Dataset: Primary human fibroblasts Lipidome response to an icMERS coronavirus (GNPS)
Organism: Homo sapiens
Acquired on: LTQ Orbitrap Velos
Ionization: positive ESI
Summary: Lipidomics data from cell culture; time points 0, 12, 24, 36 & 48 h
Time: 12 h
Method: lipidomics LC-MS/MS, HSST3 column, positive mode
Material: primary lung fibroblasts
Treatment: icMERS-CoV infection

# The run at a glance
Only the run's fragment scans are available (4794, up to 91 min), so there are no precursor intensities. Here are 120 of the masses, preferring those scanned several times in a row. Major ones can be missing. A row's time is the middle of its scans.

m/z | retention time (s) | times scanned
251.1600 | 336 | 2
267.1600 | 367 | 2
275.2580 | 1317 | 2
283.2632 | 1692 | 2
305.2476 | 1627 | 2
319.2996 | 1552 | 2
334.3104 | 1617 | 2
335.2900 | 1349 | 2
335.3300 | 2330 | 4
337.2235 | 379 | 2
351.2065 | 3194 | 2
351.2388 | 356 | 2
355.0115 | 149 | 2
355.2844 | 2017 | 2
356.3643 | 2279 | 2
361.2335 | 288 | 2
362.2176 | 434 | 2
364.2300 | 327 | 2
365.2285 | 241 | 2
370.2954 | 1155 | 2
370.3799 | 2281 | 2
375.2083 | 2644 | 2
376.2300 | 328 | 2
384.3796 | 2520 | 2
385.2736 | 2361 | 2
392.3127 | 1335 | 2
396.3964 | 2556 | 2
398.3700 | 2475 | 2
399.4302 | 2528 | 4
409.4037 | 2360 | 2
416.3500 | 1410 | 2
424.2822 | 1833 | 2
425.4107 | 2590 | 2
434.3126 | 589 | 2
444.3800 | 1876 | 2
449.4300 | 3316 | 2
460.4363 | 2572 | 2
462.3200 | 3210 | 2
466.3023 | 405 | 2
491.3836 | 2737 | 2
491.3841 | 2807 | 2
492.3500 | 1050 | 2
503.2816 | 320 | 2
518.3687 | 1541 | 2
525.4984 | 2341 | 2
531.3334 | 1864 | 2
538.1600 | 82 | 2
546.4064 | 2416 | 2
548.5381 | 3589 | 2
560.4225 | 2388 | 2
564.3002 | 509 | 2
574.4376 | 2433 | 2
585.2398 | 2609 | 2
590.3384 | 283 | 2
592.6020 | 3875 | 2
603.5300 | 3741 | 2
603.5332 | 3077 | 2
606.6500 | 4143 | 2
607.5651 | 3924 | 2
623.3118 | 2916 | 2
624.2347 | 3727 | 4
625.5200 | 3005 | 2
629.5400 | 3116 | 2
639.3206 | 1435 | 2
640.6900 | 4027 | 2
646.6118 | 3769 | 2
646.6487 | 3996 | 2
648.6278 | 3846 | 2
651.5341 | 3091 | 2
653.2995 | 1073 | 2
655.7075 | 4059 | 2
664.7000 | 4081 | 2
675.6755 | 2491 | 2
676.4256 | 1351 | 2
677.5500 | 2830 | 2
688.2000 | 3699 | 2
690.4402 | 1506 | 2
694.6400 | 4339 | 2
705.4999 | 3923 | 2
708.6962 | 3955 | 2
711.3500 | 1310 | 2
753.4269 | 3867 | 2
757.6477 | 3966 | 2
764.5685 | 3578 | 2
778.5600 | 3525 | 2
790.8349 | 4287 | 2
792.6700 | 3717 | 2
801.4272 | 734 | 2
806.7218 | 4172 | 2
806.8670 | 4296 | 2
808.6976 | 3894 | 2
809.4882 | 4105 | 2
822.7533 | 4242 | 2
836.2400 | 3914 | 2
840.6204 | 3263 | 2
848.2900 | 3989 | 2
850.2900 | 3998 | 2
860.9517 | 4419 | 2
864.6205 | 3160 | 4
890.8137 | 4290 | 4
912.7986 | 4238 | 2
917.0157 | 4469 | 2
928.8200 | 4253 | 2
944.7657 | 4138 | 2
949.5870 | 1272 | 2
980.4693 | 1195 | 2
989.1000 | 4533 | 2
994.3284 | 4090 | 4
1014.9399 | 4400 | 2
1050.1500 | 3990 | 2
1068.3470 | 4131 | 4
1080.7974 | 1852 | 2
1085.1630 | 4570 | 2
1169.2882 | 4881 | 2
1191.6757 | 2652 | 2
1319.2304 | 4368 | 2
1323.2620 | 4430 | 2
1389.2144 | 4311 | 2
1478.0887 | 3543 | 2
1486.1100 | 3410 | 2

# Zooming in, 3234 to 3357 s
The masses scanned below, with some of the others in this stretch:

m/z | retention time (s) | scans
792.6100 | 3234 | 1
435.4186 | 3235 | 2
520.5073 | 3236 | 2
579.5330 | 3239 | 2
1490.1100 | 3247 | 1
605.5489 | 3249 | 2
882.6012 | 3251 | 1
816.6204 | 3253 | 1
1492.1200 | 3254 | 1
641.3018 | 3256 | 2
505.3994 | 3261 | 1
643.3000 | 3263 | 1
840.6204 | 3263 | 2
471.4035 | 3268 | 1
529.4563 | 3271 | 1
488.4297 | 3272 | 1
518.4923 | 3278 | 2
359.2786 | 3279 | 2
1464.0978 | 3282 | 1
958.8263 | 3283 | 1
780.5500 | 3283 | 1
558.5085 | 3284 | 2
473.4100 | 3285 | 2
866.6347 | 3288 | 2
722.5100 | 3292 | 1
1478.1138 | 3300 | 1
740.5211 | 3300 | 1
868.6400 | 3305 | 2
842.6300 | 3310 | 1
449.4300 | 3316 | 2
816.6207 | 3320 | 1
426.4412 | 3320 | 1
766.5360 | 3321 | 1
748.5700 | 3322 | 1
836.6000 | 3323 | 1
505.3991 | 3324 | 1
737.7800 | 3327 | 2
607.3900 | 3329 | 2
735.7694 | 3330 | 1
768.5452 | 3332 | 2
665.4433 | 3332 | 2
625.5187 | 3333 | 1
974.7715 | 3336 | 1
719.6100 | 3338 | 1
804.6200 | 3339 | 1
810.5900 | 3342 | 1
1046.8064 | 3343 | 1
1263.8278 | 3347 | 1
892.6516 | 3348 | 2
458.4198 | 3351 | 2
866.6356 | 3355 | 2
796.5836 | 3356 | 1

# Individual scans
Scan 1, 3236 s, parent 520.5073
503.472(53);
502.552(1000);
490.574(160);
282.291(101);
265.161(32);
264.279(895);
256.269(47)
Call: The ion is C34H66NO2+. This scan alone may not settle the call. Some main peaks are unassigned, so the spectrum may be mixed.

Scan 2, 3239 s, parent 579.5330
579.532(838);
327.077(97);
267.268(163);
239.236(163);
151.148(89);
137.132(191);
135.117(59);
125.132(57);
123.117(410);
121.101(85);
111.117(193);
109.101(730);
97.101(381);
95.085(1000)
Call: Tentative composition C37H71O4+.
Assigned peaks: 95.085 C7H11+; 97.101 C7H13+; 109.101 C8H13+; 111.117 C8H15+; 121.101 C9H13+; 123.117 C9H15+; 125.132 C9H17+; 135.117 C10H15+; 137.132 C10H17+; 151.148 C11H19+; 239.236 C16H31O+; 267.268 C18H35O+; 579.532 C37H71O4+ (precursor)

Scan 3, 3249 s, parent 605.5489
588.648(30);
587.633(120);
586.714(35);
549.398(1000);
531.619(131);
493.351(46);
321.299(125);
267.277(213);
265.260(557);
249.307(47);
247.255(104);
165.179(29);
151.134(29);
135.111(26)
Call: The ion is C39H73O4+. This scan alone may not settle the call.

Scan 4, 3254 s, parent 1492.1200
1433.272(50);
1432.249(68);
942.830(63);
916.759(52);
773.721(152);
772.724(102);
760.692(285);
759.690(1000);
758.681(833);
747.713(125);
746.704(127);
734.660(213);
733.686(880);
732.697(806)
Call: Tentative composition C82H161N2O16P2+. Another ion of the same compound would help confirm this. Some main peaks are unassigned, so the spectrum may be mixed.

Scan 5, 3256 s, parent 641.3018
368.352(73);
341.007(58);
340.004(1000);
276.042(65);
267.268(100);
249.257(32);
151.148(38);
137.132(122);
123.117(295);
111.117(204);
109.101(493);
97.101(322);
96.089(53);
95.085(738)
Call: Low-mass fragments fit 137.132 C10H17+, 123.117 C9H15+, 111.117 C8H15+, 109.101 C8H13+, 97.101 C7H13+, 95.085 C7H11+. No formula scored well. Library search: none.

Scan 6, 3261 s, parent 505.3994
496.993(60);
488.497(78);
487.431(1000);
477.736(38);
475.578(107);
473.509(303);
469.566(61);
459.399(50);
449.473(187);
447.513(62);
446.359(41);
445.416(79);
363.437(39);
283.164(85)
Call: Tentative composition C30H53N2O4+. This scan alone may not settle the call. Some main peaks are unassigned, so the spectrum may be mixed.

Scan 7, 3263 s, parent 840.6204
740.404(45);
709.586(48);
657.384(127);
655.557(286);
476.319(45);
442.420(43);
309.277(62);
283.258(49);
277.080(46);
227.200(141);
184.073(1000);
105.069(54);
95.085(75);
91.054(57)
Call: Low-mass fragments fit 105.069 C8H9+, 95.085 C7H11+, 91.054 C7H7+. No formula scored well. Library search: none.

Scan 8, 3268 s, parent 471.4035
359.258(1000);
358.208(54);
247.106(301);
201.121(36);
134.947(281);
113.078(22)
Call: Tentative composition C28H55O5+. This scan alone may not settle the call. Some main peaks are unassigned, so the spectrum may be mixed.

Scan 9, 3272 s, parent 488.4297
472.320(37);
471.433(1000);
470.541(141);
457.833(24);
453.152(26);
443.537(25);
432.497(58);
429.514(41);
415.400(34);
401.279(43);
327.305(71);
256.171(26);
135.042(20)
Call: Tentative composition C28H58NO5+. Another ion of the same compound would help confirm this. Some main peaks are unassigned, so the spectrum may be mixed.

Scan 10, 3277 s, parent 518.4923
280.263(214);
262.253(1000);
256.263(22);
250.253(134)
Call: The ion is C34H64NO2+.
Assigned peaks: 250.253 C17H32N+; 262.253 C18H32N+; 280.263 C18H34NO+

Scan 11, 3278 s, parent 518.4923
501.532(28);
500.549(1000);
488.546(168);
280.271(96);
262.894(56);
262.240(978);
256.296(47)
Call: The ion is C34H64NO2+. This scan alone may not settle the call. Some main peaks are unassigned, so the spectrum may be mixed.

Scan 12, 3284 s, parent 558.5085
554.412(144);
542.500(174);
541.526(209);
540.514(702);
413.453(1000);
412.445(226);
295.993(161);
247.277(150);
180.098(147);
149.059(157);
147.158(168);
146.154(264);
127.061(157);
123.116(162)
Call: Tentative composition C33H68NO5+. This scan alone may not settle the call.

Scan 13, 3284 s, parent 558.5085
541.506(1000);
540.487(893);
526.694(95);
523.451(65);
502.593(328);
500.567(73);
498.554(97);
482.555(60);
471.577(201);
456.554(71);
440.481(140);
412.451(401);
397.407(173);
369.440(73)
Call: Tentative composition C33H68NO5+.

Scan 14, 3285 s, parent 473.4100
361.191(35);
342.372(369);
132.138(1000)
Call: Ranked ion formulas (unconfirmed): C30H53N2O2+, score 0.80. Top candidate: [M+H]+ of C30H52N2O2. If C30H53N2O2+: peaks explained: 342.372 C22H48NO+, 132.138 C7H18NO+. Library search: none.

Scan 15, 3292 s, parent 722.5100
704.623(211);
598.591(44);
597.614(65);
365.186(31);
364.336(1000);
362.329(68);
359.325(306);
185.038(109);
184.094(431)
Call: The ion is C41H73NO7P+. Class: Glycerophospholipids. This scan alone may not settle the call.

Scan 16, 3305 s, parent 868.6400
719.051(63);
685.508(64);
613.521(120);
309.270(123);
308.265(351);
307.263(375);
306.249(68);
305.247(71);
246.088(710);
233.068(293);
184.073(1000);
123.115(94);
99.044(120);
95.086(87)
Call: Tentative composition C49H91NO9P+.
Assigned peaks: 95.086 C7H11+; 99.044 C5H7O2+; 184.073 C5H15NO4P+; 233.068 C12H11NO4+•; 246.088 C10H17NO4P+; 305.247 C20H33O2+; 307.263 C20H35O2+; 613.521 C40H69O4+

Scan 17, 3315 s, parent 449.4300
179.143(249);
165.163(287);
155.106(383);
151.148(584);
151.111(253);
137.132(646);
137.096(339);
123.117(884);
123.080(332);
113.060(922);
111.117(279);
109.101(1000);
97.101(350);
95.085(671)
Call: Low-mass fragments fit 165.163 C12H21+, 151.148 C11H19+, 137.132 C10H17+, 123.117 C9H15+, 111.117 C8H15+, 109.101 C8H13+, 97.101 C7H13+, 95.085 C7H11+. No formula scored well. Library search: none.

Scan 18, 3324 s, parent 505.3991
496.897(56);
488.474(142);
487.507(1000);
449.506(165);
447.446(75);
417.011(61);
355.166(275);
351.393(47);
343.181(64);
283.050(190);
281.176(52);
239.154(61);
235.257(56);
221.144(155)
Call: Reads as siloxane background ion. This scan alone may not settle the call.

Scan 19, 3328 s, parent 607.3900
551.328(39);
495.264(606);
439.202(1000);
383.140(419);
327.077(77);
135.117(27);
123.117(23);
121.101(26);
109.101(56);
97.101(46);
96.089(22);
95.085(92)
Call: Likely formula C38H55O4P ([M+H]+, ion C38H56O4P+).
Structure candidates for C38H55O4P [M+H]+, most likely first: 15% CC(C)(C)c1ccc(OP(=O)(Oc2ccc(C(C)(C)C)cc2C(C)(C)C)Oc2ccc(C(C)(C)C)cc2C(C)(C)C)cc1 (in silico); 4% (2-tert-butylphenyl) bis(2,4-ditert-butylphenyl) phosphate, CC(C)(C)c1ccc(OP(=O)(Oc2ccccc2C(C)(C)C)Oc2ccc(C(C)(C)C)cc2C(C)(C)C)c(C(C)(C)C)c1; 81% something else
Assigned peaks: 95.085 C7H11+; 97.101 C7H13+; 109.101 C8H13+; 327.077 C18H16O4P+; 383.140 C22H24O4P+; 439.202 C26H32O4P+; 495.264 C30H40O4P+

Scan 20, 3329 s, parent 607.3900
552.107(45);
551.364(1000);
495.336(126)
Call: Likely formula C38H55O4P ([M+H]+, ion C38H56O4P+). This scan alone may not settle the call.
Structure candidates for C38H55O4P [M+H]+, most likely first: 12% CC(C)(C)c1ccc(OP(=O)(Oc2ccc(C(C)(C)C)cc2C(C)(C)C)Oc2ccc(C(C)(C)C)cc2C(C)(C)C)cc1 (in silico); 3% (2-tert-butylphenyl) bis(2,4-ditert-butylphenyl) phosphate, CC(C)(C)c1ccc(OP(=O)(Oc2ccccc2C(C)(C)C)Oc2ccc(C(C)(C)C)cc2C(C)(C)C)c(C(C)(C)C)c1; 85% something else
Assigned peaks: 551.364 C35H52O3P+

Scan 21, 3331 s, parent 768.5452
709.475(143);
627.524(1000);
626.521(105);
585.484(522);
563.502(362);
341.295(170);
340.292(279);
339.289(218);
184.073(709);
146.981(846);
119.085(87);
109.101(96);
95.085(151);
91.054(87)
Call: Tentative composition C41H80NNaO8P+. This scan alone may not settle the call.
Assigned peaks: 91.054 C7H7+; 95.085 C7H11+; 109.101 C8H13+; 119.085 C9H11+; 146.981 C2H5NaO4P+; 626.521 C35H74NNaO4P+; 709.475 C38H71NaO8P+

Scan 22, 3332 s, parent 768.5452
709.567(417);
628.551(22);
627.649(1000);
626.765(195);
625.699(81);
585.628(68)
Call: Tentative composition C41H80NNaO8P+. This scan alone may not settle the call. Some main peaks are unassigned, so the spectrum may be mixed.

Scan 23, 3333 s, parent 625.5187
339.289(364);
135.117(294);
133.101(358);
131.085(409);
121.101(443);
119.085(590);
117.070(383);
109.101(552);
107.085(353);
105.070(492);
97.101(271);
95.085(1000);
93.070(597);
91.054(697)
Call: Likely formula C41H70O5 ([M+H-H2O]+, ion C41H69O4+). Class: Glycerolipids.
Assigned peaks: 91.054 C7H7+; 93.070 C7H9+; 95.085 C7H11+; 97.101 C7H13+; 105.070 C8H9+; 107.085 C8H11+; 109.101 C8H13+; 117.070 C9H9+; 119.085 C9H11+; 121.101 C9H13+; 131.085 C10H11+; 133.101 C10H13+; 135.117 C10H15+; 339.289 C21H39O3+

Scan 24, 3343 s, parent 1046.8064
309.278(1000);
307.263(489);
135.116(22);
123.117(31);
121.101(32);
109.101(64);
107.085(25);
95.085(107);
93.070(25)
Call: Low-mass fragments fit 109.101 C8H13+, 95.085 C7H11+. No formula scored well. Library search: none.

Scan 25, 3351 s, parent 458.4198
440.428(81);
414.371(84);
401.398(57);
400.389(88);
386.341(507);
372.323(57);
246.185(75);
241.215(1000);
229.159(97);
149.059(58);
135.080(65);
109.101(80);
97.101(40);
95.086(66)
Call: Likely formula C27H52O4 ([M+NH4]+, ion C27H56NO4+). Class: Fatty Acyls.
Assigned peaks: 95.086 C7H11+; 97.101 C7H13+; 109.101 C8H13+; 135.080 C9H11O+; 241.215 C15H29O2+; 401.398 C25H53O3+

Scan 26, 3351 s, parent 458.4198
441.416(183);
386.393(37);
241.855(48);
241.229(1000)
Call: The ion is C27H56NO4+. This scan alone may not settle the call. Some main peaks are unassigned, so the spectrum may be mixed.

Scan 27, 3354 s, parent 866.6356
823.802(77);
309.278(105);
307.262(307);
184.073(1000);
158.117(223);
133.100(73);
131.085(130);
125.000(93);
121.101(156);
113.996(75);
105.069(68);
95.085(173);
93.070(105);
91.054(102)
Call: Low-mass fragments fit 131.085 C10H11+, 121.101 C9H13+, 95.085 C7H11+, 93.070 C7H9+, 91.054 C7H7+. No formula scored well. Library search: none.

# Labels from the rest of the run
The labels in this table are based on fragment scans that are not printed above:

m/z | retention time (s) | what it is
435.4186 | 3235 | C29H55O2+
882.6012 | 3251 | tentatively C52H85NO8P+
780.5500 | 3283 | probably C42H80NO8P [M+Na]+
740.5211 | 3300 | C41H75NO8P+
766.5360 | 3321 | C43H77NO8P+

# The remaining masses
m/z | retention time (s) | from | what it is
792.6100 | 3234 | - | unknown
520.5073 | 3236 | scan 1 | probably C34H66NO2+ (the spectrum may be mixed)
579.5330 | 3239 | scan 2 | tentatively C37H71O4+
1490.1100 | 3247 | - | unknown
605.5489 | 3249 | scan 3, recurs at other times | probably C39H73O4+ (perhaps background, or a peak's tail)
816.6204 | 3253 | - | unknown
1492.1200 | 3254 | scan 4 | tentatively C82H161N2O16P2+ (the spectrum may be mixed)
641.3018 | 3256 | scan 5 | unknown
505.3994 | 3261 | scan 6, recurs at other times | tentatively C30H53N2O4+ (the spectrum may be mixed) (perhaps background, or a peak's tail)
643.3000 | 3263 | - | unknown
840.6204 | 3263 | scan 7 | unknown
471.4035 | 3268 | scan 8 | tentatively C28H55O5+ (the spectrum may be mixed)
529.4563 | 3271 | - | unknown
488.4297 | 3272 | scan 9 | tentatively C28H58NO5+ (the spectrum may be mixed)
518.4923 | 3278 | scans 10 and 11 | C34H64NO2+
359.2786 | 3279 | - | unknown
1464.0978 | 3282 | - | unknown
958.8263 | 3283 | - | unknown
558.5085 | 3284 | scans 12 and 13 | tentatively C33H68NO5+
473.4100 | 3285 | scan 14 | unknown
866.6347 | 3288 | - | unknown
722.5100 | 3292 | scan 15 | probably C41H73NO7P+
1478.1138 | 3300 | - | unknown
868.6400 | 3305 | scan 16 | tentatively C49H91NO9P+
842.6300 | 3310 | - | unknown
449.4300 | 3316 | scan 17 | unknown
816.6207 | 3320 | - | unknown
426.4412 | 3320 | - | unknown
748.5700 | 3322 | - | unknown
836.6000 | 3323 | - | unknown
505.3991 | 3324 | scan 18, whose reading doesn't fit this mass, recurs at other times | unknown (perhaps background, or a peak's tail)
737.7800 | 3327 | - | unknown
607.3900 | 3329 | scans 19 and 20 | probably C38H55O4P [M+H]+
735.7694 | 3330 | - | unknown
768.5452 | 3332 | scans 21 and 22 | tentatively C41H80NNaO8P+
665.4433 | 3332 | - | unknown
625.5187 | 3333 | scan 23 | probably C41H70O5 [M+H-H2O]+
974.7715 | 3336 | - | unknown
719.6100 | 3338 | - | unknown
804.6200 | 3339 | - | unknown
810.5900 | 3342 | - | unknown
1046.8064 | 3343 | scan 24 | unknown
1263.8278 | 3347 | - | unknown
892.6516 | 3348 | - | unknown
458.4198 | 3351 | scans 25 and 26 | probably C27H52O4 [M+NH4]+
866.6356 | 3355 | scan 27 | unknown
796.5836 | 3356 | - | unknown